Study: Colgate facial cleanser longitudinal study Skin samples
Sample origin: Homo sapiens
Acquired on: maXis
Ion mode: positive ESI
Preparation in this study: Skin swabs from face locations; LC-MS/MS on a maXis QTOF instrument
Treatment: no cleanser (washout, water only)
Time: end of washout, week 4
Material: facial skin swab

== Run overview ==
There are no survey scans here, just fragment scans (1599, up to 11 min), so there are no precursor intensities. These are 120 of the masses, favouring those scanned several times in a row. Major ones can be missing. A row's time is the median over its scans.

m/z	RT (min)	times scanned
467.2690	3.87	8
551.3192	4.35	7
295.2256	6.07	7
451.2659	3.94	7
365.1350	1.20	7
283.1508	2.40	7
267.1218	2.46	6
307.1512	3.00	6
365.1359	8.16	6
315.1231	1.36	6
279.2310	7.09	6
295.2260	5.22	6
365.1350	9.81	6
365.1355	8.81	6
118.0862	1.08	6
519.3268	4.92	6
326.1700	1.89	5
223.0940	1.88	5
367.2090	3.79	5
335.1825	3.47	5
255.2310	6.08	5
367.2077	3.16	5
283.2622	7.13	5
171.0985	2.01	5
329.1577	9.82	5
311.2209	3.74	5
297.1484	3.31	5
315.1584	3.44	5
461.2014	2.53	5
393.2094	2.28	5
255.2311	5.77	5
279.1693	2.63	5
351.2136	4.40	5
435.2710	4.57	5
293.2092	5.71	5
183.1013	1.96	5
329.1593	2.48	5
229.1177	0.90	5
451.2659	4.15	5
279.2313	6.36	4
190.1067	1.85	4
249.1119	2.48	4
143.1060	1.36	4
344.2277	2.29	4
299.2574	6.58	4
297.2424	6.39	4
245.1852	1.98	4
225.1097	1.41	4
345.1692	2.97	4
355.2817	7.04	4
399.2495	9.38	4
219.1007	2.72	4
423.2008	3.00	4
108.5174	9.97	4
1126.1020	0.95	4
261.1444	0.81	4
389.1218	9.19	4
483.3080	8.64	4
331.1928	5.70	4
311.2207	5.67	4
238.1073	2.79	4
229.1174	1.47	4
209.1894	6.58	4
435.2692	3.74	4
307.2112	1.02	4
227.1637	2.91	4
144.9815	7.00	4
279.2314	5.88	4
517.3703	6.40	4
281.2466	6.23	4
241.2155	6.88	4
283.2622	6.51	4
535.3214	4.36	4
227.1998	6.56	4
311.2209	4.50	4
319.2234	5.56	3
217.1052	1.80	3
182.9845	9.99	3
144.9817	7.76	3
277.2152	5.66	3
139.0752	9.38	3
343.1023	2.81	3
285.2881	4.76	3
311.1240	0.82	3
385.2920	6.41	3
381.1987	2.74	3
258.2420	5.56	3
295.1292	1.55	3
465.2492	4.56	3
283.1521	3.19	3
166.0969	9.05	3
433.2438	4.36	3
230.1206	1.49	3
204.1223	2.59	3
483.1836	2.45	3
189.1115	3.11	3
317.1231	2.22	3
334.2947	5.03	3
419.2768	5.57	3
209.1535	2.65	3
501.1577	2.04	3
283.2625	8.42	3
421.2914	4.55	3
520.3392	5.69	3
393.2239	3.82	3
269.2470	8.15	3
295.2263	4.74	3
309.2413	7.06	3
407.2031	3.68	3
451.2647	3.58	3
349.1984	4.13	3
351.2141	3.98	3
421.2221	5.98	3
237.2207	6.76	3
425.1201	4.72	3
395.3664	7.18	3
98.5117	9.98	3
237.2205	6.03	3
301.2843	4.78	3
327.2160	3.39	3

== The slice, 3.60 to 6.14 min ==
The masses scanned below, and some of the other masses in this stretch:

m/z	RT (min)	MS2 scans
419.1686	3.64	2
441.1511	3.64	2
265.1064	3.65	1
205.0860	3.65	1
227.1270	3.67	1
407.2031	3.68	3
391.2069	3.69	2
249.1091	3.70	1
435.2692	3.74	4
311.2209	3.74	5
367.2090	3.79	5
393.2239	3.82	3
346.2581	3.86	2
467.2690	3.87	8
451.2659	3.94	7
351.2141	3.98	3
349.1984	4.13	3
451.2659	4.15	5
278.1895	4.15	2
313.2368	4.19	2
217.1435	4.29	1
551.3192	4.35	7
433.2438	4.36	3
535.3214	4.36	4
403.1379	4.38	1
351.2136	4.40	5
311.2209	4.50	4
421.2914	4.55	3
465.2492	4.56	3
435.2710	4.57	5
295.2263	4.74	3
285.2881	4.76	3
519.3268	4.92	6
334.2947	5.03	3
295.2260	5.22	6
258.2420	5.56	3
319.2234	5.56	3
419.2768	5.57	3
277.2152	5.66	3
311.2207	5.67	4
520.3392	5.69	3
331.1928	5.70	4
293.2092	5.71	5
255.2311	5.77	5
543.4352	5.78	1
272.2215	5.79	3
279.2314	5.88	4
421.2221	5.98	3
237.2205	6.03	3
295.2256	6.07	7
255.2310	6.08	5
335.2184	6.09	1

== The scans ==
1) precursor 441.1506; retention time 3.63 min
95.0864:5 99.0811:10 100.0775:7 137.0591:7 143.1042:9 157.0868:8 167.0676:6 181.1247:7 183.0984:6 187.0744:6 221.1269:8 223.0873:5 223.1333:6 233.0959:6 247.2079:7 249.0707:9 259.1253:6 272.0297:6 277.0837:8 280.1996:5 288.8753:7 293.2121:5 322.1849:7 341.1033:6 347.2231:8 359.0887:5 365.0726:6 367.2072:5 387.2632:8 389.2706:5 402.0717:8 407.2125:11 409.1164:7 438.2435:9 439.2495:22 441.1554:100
Small ions: 99.0811 C6H11O+, 95.0864 C7H11+.

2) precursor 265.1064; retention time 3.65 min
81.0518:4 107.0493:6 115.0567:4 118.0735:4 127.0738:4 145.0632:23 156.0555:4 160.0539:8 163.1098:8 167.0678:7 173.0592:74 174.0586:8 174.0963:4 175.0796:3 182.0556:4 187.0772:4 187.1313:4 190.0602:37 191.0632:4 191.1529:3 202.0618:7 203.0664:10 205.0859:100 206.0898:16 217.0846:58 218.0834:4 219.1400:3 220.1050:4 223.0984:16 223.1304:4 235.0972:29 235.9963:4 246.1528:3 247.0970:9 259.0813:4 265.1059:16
Ion formula C14H17O5+; adduct and structure open. May be an in-source fragment. Confidence 1.00.
Peak formulas, by exact mass: 265.1059: C14H17O5+ precursor; 247.0970: C14H15O4+ (loss of H2O); 235.0972: C13H15O4+ (loss of CH2O); 217.0846: C13H13O3+ (loss of CH4O2); 205.0859: C12H13O3+ (loss of C2H4O2); 173.0592: C11H9O2+ (loss of C3H8O3); 145.0632: C10H9O+ (loss of C4H8O4); 127.0738: C7H11O2+ (loss of C7H6O3); 107.0493: C7H7O+ (loss of C7H10O4)

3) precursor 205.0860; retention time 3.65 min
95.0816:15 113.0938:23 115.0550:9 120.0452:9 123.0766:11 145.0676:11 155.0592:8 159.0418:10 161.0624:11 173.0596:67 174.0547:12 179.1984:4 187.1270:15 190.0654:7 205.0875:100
Mass differences fit CH4O to 173.0596. Small ions: 115.0550 C9H7+.

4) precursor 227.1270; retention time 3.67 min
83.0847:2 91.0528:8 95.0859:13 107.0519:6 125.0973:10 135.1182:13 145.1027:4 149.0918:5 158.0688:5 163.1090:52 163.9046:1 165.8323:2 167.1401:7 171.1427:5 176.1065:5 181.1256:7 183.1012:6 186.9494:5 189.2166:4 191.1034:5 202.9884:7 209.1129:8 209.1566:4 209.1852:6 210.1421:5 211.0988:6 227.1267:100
Ion C12H19O4+, likely [M+H]+ of C12H18O4; structure open.

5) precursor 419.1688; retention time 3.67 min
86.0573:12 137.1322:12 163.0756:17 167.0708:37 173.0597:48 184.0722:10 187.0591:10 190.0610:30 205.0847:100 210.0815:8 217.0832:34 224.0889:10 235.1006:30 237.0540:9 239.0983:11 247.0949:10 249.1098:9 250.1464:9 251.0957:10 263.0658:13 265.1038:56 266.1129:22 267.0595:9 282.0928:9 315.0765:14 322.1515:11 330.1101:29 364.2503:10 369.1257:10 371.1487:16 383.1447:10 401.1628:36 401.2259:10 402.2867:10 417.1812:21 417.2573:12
[M+H]+ of C22H26O8; best candidate, uncertain: syringaresinol, COc1cc(C2OCC3C(c4cc(OC)c(O)c(OC)c4)OCC23)cc(OC)c1O. Confidence 0.58.
Peak formulas, by exact mass: 371.1487: C21H23O6+ (loss of CH4O2); 249.1098: C14H17O4+ (loss of C8H10O4); 247.0949: C14H15O4+ (loss of C8H12O4); 205.0847: C12H13O3+; 187.0591: C8H11O5+; 173.0597: C11H9O2+; 167.0708: C9H11O3+; 163.0756: C10H11O2+; 137.1322: C10H17+
Structure candidates for C22H26O8 [M+H]+, most likely first: syringaresinol, COc1cc(C2OCC3C(c4cc(OC)c(O)c(OC)c4)OCC23)cc(OC)c1O: 0.58; something else: 0.42

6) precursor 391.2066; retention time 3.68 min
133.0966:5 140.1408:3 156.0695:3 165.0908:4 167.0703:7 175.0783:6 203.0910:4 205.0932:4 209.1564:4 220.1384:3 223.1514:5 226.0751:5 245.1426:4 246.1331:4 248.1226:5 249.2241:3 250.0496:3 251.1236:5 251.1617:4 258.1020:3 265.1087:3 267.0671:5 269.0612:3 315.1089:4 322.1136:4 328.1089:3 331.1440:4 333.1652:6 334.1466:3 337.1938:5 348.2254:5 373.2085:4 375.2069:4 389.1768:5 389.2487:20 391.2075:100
Tentative composition C20H32NaO6+. A better scan would help confirm this.

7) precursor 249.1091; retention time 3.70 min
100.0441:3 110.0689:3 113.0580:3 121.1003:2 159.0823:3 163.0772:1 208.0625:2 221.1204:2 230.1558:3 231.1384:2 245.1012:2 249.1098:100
Comes out with scan 4, and together they fit one molecule, C12H18O4, as [M+H]+ there and [M+Na]+ here. That would make the ion C12H18NaO4+.

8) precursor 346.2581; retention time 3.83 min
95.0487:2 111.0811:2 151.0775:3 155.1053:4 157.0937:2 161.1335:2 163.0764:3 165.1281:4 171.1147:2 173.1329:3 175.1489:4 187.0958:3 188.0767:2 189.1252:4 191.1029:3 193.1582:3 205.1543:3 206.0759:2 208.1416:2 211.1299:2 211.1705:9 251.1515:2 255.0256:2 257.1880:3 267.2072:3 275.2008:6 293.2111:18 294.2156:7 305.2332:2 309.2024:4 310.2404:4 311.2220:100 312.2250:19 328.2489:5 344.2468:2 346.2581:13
Ion C18H36NO5+, likely [M+NH4]+ of C18H32O5; structure open. Confidence 0.94.
Peak formulas, by exact mass: 346.2581: C18H36NO5+ precursor; 328.2489: C18H34NO4+ (loss of H2O); 311.2220: C18H31O4+ (loss of H2O + NH3); 293.2111: C18H29O3+ (loss of 2 H2O + NH3); 275.2008: C18H27O2+; 175.1489: C13H19+; 165.1281: C11H17O+

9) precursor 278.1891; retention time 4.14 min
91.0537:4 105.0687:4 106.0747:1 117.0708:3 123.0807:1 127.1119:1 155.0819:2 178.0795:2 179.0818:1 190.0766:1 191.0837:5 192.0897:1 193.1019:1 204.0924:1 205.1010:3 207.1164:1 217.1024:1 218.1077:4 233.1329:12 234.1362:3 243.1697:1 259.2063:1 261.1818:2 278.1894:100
Ion formula C20H24N+; adduct and structure open. Confidence 1.00. Likely class: Dibenzocycloheptenes.
Peak formulas, by exact mass: 278.1894: C20H24N+ precursor; 233.1329: C18H17+ (loss of C2H7N); 207.1164: C16H15+ (loss of C4H9N); 205.1010: C16H13+ (loss of C4H11N); 193.1019: C15H13+ (loss of C5H11N); 191.0837: C15H11+ (loss of C5H13N); 117.0708: C9H9+ (loss of C11H15N); 105.0687: C8H9+ (loss of C12H15N); 91.0537: C7H7+ (loss of C13H17N)

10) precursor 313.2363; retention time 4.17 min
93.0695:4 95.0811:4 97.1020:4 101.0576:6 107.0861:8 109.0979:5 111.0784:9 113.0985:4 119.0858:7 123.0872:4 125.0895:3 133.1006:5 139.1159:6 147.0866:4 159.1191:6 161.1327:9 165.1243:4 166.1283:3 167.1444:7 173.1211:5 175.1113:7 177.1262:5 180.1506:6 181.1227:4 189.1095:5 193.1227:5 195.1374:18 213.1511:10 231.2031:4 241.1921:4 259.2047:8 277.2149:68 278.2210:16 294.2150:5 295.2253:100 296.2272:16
Ion formula C18H33O4+; adduct and structure open. Confidence 1.00.
Peak formulas, by exact mass: 295.2253: C18H31O3+ (loss of H2O); 277.2149: C18H29O2+ (loss of 2 H2O); 259.2047: C18H27O+ (loss of 3 H2O); 195.1374: C12H19O2+ (loss of C6H14O2); 161.1327: C12H17+; 133.1006: C10H13+; 119.0858: C9H11+; 107.0861: C8H11+; 93.0695: C7H9+

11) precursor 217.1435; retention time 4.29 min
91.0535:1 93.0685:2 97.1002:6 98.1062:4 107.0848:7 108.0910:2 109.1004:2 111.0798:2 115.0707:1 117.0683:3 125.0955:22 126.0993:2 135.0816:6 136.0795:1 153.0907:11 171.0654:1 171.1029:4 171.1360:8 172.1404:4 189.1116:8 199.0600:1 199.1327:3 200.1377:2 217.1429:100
Ion formula C11H21O4+; adduct and structure open. Confidence 1.00.
Peak formulas, by exact mass: 217.1429: C11H21O4+ precursor; 199.1327: C11H19O3+ (loss of H2O); 189.1116: C9H17O4+ (loss of C2H4); 153.0907: C9H13O2+; 125.0955: C8H13O+ (loss of C3H8O3); 117.0683: C9H9+; 111.0798: C7H11O+ (loss of C4H10O3); 109.1004: C8H13+ (loss of C3H8O4); 107.0848: C8H11+; 97.1002: C7H13+ (loss of C4H8O4); 93.0685: C7H9+; 91.0535: C7H7+

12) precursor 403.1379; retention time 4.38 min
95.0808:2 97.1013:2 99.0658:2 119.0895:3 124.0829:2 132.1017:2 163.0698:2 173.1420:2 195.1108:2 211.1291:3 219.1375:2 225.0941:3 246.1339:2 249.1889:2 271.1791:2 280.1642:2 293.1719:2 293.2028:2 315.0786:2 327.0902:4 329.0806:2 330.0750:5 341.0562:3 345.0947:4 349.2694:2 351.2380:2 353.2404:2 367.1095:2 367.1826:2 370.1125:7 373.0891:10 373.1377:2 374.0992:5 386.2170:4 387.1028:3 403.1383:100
Ion C21H23O8+, likely [M+H]+ of C21H22O8; structure open.

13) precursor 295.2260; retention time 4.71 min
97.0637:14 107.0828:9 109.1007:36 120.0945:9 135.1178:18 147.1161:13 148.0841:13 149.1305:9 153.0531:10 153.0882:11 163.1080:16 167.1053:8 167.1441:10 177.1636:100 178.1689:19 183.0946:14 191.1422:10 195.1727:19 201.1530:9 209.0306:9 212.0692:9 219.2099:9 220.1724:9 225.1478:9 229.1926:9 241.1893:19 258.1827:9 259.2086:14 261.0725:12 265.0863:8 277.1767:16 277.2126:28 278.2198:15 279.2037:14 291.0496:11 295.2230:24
Ion formula C18H31O3+; adduct and structure open. Confidence 0.98.
Peak formulas, by exact mass: 295.2230: C18H31O3+ precursor; 225.1478: C13H21O3+ (loss of C5H10); 219.2099: C16H27+ (loss of C2H4O3); 195.1727: C13H23O+ (loss of C5H8O2); 191.1422: C13H19O+ (loss of C5H12O2); 177.1636: C13H21+ (loss of C5H10O3); 167.1053: C10H15O2+ (loss of C8H16O); 153.0531: C8H9O3+ (loss of C10H22); 147.1161: C11H15+ (loss of C7H16O3); 135.1178: C10H15+ (loss of C8H16O3); 109.1007: C8H13+ (loss of C10H18O3); 97.0637: C6H9O+ (loss of C12H22O2)

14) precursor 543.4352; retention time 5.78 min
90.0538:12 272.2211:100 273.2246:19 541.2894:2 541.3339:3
Ion formula C30H59N2O6+; adduct and structure open. Confidence 0.99. Likely class: Carboxylic acids and derivatives.
Peak formulas, by exact mass: 272.2211: C15H30NO3+; 90.0538: C3H8NO2+

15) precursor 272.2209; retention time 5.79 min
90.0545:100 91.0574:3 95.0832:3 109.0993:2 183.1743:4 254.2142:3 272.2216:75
Ion formula C15H30NO3+; adduct and structure open. Confidence 1.00.
Peak formulas, by exact mass: 272.2216: C15H30NO3+ precursor; 183.1743: C12H23O+ (loss of C3H7NO2); 90.0545: C3H8NO2+ (loss of C12H22O)

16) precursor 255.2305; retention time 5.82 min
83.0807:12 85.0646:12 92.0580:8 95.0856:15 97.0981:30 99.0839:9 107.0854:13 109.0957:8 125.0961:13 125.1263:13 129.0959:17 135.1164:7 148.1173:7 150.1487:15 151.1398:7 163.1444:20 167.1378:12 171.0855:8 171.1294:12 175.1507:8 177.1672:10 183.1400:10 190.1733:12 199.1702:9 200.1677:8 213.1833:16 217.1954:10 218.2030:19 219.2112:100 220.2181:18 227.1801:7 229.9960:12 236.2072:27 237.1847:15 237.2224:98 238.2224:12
Ion formula C16H31O2+; adduct and structure open. Confidence 0.97.
Peak formulas, by exact mass: 237.2224: C16H29O+ (loss of H2O); 219.2112: C16H27+ (loss of 2 H2O); 213.1833: C13H25O2+ (loss of C3H6); 199.1702: C12H23O2+ (loss of C4H8); 135.1164: C10H15+; 125.0961: C8H13O+ (loss of C8H18O); 107.0854: C8H11+; 95.0856: C7H11+ (loss of C9H20O2); 85.0646: C5H9O+ (loss of C11H22O)
Structure candidates for C16H30O2 [M+H]+, most likely first: 5-Dodecyldihydro-2(3H)-furanone, CCCCCCCCCCCCC1CCC(=O)O1: 0.12; 5-hexadecanolide, CCCCCCCCCCCC1CCCC(=O)O1: 0.07; something else: 0.81

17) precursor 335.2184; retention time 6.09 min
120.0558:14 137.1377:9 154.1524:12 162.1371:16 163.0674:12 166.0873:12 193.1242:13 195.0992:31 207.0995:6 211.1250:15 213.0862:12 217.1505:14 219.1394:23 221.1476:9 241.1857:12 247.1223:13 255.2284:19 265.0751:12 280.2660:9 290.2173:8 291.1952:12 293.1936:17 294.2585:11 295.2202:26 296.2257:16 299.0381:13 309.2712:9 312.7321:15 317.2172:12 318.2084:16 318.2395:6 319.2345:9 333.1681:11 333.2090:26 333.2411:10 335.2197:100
Tentative composition C20H31O4+. A better scan would help confirm this. Some main peaks are unassigned, so the spectrum may be mixed.

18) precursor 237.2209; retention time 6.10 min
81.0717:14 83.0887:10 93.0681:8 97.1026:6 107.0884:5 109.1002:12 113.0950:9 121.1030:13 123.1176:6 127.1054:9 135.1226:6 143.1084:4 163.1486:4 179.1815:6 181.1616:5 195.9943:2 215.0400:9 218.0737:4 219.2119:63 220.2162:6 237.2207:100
Ion formula C16H29O+; adduct and structure open. May be an in-source fragment. Confidence 1.00.
Peak formulas, by exact mass: 237.2207: C16H29O+ precursor; 219.2119: C16H27+ (loss of H2O); 163.1486: C12H19+ (loss of C4H10O); 123.1176: C9H15+ (loss of C7H14O); 113.0950: C7H13O+ (loss of C9H16); 109.1002: C8H13+ (loss of C8H16O)

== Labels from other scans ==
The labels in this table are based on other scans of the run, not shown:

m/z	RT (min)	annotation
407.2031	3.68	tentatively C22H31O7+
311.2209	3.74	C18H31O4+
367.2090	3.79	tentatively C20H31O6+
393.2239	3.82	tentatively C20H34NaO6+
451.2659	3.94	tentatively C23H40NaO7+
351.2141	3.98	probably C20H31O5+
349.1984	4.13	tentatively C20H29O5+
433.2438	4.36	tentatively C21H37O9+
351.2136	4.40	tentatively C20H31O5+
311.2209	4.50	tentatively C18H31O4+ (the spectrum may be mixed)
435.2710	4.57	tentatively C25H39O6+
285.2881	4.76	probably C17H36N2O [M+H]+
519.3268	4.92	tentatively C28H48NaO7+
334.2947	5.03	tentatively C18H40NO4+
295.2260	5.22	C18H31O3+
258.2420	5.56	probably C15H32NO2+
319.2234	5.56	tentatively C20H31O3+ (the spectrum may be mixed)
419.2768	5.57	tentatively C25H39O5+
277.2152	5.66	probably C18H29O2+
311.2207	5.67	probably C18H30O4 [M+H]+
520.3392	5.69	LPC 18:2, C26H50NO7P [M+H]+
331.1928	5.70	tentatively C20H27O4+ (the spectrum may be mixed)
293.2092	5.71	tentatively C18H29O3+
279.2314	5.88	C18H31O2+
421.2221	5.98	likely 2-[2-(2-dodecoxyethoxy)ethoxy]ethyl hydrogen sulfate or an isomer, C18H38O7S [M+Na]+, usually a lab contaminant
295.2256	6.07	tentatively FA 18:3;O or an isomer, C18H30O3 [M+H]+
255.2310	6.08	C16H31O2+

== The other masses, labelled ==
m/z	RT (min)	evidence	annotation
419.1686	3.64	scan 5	tentatively syringaresinol, C22H26O8 [M+H]+
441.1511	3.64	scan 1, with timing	probably [M+Na]+ of the molecule that gives 419.1686 (tentatively syringaresinol)
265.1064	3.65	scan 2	C14H17O5+
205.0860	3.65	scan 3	unknown
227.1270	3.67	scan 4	probably C12H18O4 [M+H]+
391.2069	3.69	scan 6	tentatively C20H32NaO6+
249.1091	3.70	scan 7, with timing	probably [M+Na]+ of the molecule that gives 227.1270 (C12H18O4)
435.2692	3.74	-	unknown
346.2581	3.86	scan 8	probably C18H32O5 [M+NH4]+
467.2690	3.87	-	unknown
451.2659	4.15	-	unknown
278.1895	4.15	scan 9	C20H24N+
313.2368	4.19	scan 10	C18H33O4+
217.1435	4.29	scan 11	C11H21O4+
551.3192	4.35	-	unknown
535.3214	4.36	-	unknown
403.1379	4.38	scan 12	probably C21H22O8 [M+H]+
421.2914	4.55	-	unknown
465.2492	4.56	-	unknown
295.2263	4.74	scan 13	C18H31O3+
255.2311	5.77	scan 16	C16H31O2+
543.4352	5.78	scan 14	C30H59N2O6+
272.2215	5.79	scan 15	C15H30NO3+
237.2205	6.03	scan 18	C16H29O+
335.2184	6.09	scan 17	tentatively C20H31O4+ (the spectrum may be mixed)

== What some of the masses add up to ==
- At 3.64 min, 2 masses probably come from one molecule, tentatively syringaresinol (C22H26O8): 419.1686 [M+H]+ and 441.1511 [M+Na]+.
- At 3.67 min, 2 masses probably come from one molecule, C12H18O4: 227.1270 [M+H]+ and 249.1091 [M+Na]+.